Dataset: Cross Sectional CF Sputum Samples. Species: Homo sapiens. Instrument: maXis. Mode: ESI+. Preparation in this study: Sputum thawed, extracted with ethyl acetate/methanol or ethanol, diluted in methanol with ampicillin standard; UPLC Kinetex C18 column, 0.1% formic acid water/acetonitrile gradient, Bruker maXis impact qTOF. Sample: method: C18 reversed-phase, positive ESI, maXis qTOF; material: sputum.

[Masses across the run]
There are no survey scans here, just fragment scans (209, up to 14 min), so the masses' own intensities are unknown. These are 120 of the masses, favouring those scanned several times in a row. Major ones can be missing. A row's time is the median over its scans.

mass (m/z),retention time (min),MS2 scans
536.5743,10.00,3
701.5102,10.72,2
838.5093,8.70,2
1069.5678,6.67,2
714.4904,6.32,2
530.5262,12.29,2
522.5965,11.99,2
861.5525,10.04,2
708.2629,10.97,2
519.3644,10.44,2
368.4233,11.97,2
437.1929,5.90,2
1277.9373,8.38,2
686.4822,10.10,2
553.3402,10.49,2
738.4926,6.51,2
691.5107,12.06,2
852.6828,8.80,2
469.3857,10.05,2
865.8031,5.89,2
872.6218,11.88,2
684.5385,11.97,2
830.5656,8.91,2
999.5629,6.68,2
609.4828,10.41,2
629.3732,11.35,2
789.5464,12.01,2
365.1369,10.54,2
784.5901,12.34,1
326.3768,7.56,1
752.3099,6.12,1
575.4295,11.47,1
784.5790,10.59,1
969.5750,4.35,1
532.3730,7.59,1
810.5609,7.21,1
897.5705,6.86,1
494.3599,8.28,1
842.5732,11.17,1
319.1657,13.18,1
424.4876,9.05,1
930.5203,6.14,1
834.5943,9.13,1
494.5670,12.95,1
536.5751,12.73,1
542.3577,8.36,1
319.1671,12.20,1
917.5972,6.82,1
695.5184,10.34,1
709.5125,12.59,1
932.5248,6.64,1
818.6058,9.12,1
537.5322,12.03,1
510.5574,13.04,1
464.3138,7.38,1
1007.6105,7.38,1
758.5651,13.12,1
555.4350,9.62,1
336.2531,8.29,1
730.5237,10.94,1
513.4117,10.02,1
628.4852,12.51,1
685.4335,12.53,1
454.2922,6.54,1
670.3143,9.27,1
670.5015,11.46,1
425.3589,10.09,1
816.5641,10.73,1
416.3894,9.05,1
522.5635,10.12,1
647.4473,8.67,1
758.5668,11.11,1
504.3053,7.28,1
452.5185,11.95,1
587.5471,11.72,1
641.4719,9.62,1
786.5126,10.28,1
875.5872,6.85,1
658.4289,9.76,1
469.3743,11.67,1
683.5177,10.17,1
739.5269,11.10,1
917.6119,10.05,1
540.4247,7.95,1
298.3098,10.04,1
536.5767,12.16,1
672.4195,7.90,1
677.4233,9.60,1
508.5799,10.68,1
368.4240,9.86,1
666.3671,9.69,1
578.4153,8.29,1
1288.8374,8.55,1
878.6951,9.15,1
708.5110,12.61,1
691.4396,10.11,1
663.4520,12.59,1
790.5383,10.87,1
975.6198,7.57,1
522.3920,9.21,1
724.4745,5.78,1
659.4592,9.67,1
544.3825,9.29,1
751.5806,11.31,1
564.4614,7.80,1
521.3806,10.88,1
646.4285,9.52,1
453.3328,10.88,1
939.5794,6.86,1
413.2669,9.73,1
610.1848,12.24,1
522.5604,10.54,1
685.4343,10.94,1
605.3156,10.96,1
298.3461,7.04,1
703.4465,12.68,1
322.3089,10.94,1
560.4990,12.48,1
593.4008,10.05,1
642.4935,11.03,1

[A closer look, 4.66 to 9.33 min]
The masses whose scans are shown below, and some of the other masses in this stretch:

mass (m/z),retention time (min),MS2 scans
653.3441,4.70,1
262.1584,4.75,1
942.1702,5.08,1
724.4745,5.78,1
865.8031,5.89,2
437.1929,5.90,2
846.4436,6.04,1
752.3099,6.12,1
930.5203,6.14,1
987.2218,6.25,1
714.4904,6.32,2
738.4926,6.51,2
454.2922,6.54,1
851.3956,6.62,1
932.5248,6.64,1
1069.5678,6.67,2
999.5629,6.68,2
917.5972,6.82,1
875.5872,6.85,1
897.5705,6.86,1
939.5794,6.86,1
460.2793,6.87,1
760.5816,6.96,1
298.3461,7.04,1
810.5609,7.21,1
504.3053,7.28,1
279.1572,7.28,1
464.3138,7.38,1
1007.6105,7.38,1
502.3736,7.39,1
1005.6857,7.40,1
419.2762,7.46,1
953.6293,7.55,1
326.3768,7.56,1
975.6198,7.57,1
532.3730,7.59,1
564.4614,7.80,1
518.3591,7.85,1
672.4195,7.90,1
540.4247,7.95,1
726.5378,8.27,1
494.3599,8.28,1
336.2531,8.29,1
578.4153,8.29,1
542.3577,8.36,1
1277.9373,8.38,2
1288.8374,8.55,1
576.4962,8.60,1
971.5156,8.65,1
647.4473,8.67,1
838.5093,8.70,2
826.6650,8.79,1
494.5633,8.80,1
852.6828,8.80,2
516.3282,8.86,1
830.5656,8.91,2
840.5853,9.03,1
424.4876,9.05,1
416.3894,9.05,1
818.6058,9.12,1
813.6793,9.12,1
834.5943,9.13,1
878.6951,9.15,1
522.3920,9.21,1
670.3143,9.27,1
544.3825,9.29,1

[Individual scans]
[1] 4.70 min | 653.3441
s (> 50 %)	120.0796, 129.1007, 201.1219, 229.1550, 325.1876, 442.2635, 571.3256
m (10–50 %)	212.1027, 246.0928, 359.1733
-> Unknown.

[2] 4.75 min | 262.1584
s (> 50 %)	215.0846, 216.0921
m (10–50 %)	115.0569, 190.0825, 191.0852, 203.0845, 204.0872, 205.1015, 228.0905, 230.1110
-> Precursor loses C3H9N to 203.0845. Ranked ion formulas (unconfirmed): C19H20N+ 0.79.

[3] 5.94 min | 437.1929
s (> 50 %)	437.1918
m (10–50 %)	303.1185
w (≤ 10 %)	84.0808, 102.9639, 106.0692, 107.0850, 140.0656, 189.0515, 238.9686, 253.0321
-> Low-mass fragments fit 107.0850 C8H11+, 84.0808 C5H10N+.

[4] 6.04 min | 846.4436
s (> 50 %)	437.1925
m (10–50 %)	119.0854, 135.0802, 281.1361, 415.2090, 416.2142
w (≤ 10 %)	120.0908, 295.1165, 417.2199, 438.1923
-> Tentative composition C48H64NO12+. Another ion of the same compound would help confirm this.

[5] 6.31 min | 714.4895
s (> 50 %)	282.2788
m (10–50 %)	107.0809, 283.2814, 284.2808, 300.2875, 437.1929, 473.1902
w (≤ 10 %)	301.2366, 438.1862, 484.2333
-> Low-mass fragments fit 107.0809 C3H11N2O2+.

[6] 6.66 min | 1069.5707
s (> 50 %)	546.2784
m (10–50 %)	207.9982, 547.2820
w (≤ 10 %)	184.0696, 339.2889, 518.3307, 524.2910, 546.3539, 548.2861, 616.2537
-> Tentative composition C48H92N2NaO18P2+. Another ion of the same compound would help confirm this. Some main peaks are unassigned, so the spectrum may be mixed.

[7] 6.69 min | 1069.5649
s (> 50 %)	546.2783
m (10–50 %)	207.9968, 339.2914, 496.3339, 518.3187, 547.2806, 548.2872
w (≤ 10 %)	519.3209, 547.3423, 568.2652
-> Tentative composition C48H92N2NaO18P2+. Another ion of the same compound would help confirm this. Some main peaks are unassigned, so the spectrum may be mixed.

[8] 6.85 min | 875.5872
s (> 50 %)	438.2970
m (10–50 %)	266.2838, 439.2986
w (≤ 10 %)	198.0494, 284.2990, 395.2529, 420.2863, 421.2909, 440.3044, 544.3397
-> Tentatively the lipid LPE O-16:1 (C21H44NO6P, [2M+H]+). Another ion of the same compound would help confirm this.

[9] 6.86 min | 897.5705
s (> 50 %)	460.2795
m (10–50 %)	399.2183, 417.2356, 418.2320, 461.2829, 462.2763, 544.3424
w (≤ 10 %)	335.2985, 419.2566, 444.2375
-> Appears at about the same time as scan 8, and the two masses fit one molecule, C21H44NO6P, as [2M+H]+ there and [2M+Na]+ here. Tentatively the lipid LPE O-16:1 (C21H44NO6P, [2M+Na]+). Another ion of the same compound would help confirm this.

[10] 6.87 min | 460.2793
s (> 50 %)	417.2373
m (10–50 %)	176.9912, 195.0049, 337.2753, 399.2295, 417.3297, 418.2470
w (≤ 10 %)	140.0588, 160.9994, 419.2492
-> Elutes with scan 8, and the two masses fit one molecule, C21H44NO6P, as [2M+H]+ there and [M+Na]+ here. Fragments: 417.2373 C19H39NaO6P+, 399.2295 C19H37NaO5P+, 176.9912 C3H7NaO5P+. Tentatively the lipid LPE O-16:1 (C21H44NO6P, [M+Na]+).

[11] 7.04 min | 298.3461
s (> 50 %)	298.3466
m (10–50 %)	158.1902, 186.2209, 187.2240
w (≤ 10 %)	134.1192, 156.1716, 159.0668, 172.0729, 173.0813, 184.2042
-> Composition C20H44N+; not identified further. Likely class: Organonitrogen compounds.

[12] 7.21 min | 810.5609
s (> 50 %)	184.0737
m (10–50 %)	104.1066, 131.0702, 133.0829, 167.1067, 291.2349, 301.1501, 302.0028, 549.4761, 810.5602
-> Tentative composition C45H81NO9P+. Likely class: Glycerophospholipids.

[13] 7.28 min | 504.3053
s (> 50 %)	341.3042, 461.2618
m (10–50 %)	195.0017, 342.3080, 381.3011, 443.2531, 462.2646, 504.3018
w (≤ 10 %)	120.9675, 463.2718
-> Assigned ions: 461.2618 C21H43NaO7P+, 341.3042 C21H41O3+, 195.0017 C3H9NaO6P+. Tentatively the lipid LPE 18:0 (C23H48NO7P, [M+Na]+).

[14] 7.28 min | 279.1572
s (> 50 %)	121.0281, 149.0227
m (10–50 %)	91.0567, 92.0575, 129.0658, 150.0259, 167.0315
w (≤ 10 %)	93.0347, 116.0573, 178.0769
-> Assigned product ions: 149.0227 C8H5O3+, 121.0281 C7H5O2+. Tentative composition C16H23O4+. Likely class: Benzene and substituted derivatives.
Candidates for C16H22O4 [M+H]+, with the chance of each: 7% Diisobutyl phthalate, CC(C)COC(=O)c1ccccc1C(=O)OCC(C)C | 4% Dibutyl phthalate, CCCCOC(=O)c1ccccc1C(=O)OCCCC | 89% none of these

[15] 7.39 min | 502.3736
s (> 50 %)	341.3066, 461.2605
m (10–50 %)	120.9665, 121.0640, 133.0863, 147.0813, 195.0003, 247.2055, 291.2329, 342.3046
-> Fragment formulas: 341.3066 C21H41O3+, 247.2055 C17H27O+, 121.0640 C8H9O+. Tentative composition C27H52NO7+. Some main peaks are unassigned, so the spectrum may be mixed.

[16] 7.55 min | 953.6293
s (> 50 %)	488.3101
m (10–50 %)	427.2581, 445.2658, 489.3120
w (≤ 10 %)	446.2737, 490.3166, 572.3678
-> Tentatively the lipid LPE O-18:1 (C23H48NO6P, [2M+Na]+). Another ion of the same compound would help confirm this.

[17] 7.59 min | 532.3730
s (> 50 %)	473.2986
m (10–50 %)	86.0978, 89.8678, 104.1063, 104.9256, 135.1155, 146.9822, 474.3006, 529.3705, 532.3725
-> Precursor loses C3H9N to 473.2986. Tentatively the lipid LPC O-18:0 (C26H56NO6P, [M+Na]+).

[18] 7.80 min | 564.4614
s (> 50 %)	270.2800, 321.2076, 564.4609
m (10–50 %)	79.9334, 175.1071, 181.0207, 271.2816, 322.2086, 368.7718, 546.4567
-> Tentative composition C34H62NO5+. Some main peaks are unassigned, so the spectrum may be mixed.

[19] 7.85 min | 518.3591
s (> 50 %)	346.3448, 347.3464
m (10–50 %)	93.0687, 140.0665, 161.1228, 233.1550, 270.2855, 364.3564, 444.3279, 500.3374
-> Tentative composition C27H53NO6P+. A better scan would help confirm this.

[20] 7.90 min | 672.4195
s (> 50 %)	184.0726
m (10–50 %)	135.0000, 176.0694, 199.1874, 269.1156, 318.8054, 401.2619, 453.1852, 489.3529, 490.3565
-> Tentative composition C33H64NNaO9P+.

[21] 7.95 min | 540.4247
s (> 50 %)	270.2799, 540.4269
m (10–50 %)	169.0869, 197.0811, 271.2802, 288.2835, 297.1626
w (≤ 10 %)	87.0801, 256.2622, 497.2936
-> Tentative composition C31H58NO6+. A better scan would help confirm this.

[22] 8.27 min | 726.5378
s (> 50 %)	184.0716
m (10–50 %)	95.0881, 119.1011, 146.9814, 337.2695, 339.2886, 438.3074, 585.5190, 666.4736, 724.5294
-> Precursor loses C2H8NO4P to 585.5190. Ranked ion formulas (unconfirmed): C39H78NNaO7P+ 0.19.

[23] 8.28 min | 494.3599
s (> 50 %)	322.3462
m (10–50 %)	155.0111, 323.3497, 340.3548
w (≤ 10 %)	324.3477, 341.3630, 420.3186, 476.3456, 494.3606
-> Lipid LPE O-20:1 (C25H52NO6P, [M+H]+); chains and positions are not fixed.

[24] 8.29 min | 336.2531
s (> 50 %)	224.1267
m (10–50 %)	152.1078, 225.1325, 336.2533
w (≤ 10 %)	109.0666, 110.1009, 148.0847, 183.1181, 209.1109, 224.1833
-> Assigned ions: 224.1267 C12H18NO3+, 152.1078 C9H14NO+. Likely formula C20H33NO3 ([M+H]+, ion C20H34NO3+).

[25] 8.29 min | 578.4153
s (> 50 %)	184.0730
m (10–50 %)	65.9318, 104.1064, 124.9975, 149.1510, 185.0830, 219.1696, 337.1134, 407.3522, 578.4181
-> lysophosphatidylcholine; LPC 22:1; C30H60NO7P; [M+H]+. The chain is known only by its carbons and double bonds.

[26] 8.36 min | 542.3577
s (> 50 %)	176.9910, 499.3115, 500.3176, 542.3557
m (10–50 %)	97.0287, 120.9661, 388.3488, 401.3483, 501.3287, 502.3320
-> Tentative composition C27H54NNaO6P+. A better scan would help confirm this.

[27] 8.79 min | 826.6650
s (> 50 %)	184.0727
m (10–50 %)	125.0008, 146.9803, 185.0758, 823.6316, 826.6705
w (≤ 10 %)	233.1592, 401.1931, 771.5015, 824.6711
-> Tentatively the lipid PC O-40:3 (C48H92NO7P, [M+H]+).

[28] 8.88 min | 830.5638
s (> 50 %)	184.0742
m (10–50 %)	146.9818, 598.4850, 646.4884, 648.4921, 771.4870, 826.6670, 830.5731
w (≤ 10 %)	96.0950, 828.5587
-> Precursor loses C3H9N to 771.4870. Tentative composition C48H81NO8P+.

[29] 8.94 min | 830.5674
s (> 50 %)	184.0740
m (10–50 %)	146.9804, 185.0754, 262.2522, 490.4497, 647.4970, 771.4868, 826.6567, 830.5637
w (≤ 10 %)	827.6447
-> Peaks explained: 262.2522 C18H32N+, 184.0740 C5H15NO4P+. Tentative composition C48H81NO8P+. Likely class: Glycerophospholipids.

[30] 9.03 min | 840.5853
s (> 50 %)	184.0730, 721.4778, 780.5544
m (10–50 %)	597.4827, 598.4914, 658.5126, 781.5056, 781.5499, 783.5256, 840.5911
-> Tentative composition C48H84NNaO7P+. Another ion of the same compound would help confirm this.

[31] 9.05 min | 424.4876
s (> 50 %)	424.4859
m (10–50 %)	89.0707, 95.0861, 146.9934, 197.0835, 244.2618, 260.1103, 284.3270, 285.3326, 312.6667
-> Tentative composition C29H62N+. Some main peaks are unassigned, so the spectrum may be mixed.

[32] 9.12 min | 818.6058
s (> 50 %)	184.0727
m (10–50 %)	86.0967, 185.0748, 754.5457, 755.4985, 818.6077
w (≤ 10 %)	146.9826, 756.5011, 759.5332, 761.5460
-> Probably PC O-40:7, C48H84NO7P, as [M+H]+.

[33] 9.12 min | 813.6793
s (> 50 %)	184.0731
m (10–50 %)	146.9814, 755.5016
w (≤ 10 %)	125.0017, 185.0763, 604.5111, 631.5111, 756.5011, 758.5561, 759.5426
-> Likely formula C47H93N2O6P ([M+H]+, ion C47H94N2O6P+). Likely class: Sphingolipids.

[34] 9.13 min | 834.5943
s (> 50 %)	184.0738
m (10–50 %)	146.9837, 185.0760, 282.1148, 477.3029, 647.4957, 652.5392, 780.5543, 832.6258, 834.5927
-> Tentative composition C48H85NO8P+. A better scan would help confirm this.

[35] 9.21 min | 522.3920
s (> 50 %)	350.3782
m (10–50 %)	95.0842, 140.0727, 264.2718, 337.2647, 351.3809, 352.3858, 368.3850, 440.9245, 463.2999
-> Tentative composition C27H57NO6P+. A better scan would help confirm this.

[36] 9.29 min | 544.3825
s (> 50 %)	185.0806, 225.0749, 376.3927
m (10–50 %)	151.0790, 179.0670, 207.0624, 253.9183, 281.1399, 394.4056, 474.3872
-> Tentative composition C29H54NO8+.

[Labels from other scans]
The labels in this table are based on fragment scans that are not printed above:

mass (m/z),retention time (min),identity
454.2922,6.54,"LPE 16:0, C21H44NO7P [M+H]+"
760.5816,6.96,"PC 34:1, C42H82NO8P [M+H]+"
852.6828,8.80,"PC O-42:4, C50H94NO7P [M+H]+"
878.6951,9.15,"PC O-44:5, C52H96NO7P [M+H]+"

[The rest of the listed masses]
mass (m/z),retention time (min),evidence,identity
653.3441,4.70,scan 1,unlabelled
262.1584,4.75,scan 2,unlabelled
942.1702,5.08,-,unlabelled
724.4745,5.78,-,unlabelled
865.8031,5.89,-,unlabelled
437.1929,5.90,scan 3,unlabelled
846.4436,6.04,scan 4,tentatively C48H64NO12+
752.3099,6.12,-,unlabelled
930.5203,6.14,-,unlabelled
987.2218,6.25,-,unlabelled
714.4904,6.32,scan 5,unlabelled
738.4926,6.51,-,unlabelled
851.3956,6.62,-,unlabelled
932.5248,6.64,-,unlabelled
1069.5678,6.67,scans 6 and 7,tentatively C48H92N2NaO18P2+ (the spectrum may be mixed)
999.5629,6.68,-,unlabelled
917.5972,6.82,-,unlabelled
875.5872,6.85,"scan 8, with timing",probably [2M+H]+ of the molecule that gives 460.2793 (tentatively LPE O-16:1)
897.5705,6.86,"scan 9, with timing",probably [2M+Na]+ of the molecule that gives 460.2793 (tentatively LPE O-16:1)
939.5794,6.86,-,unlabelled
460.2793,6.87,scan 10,"tentatively LPE O-16:1, C21H44NO6P [M+Na]+"
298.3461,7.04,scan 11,C20H44N+
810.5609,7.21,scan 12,tentatively C45H81NO9P+
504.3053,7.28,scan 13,"tentatively LPE 18:0, C23H48NO7P [M+Na]+"
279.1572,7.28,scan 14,tentatively C16H23O4+
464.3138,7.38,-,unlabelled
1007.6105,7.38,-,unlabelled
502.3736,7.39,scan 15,tentatively C27H52NO7+ (the spectrum may be mixed)
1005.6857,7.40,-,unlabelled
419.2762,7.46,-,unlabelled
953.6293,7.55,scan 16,"tentatively LPE O-18:1, C23H48NO6P [2M+Na]+"
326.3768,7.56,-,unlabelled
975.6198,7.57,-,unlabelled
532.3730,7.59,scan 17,"tentatively LPC O-18:0, C26H56NO6P [M+Na]+"
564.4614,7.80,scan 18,tentatively C34H62NO5+ (the spectrum may be mixed)
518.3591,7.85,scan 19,tentatively C27H53NO6P+
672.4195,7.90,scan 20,tentatively C33H64NNaO9P+
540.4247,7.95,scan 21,tentatively C31H58NO6+
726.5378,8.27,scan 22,unlabelled
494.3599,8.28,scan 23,"LPE O-20:1, C25H52NO6P [M+H]+"
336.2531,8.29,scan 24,probably C20H33NO3 [M+H]+
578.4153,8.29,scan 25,"LPC 22:1, C30H60NO7P [M+H]+"
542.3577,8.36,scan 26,tentatively C27H54NNaO6P+
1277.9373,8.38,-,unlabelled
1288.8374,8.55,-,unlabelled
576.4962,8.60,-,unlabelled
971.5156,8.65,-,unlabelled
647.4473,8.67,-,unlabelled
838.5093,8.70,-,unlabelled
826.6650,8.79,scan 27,"tentatively PC O-40:3, C48H92NO7P [M+H]+"
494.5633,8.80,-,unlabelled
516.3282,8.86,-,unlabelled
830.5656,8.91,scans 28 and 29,tentatively C48H81NO8P+
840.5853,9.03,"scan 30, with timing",probably [M+Na]+ of the molecule that gives 818.6058 (likely PC O-40:7)
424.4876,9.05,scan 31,tentatively C29H62N+ (the spectrum may be mixed)
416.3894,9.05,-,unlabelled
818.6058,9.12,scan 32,"likely PC O-40:7, C48H84NO7P [M+H]+"
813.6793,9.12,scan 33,probably C47H93N2O6P [M+H]+
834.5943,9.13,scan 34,tentatively C48H85NO8P+
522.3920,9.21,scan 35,tentatively C27H57NO6P+
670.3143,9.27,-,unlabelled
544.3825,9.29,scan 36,tentatively C29H54NO8+

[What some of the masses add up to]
- At 6.87 min, 3 masses probably come from one molecule, tentatively LPE O-16:1 (C21H44NO6P): 460.2793 [M+Na]+, 875.5872 [2M+H]+ and 897.5705 [2M+Na]+.
- At 9.12 min, 2 masses probably come from one molecule, likely PC O-40:7 (C48H84NO7P): 818.6058 [M+H]+ and 840.5853 [M+Na]+.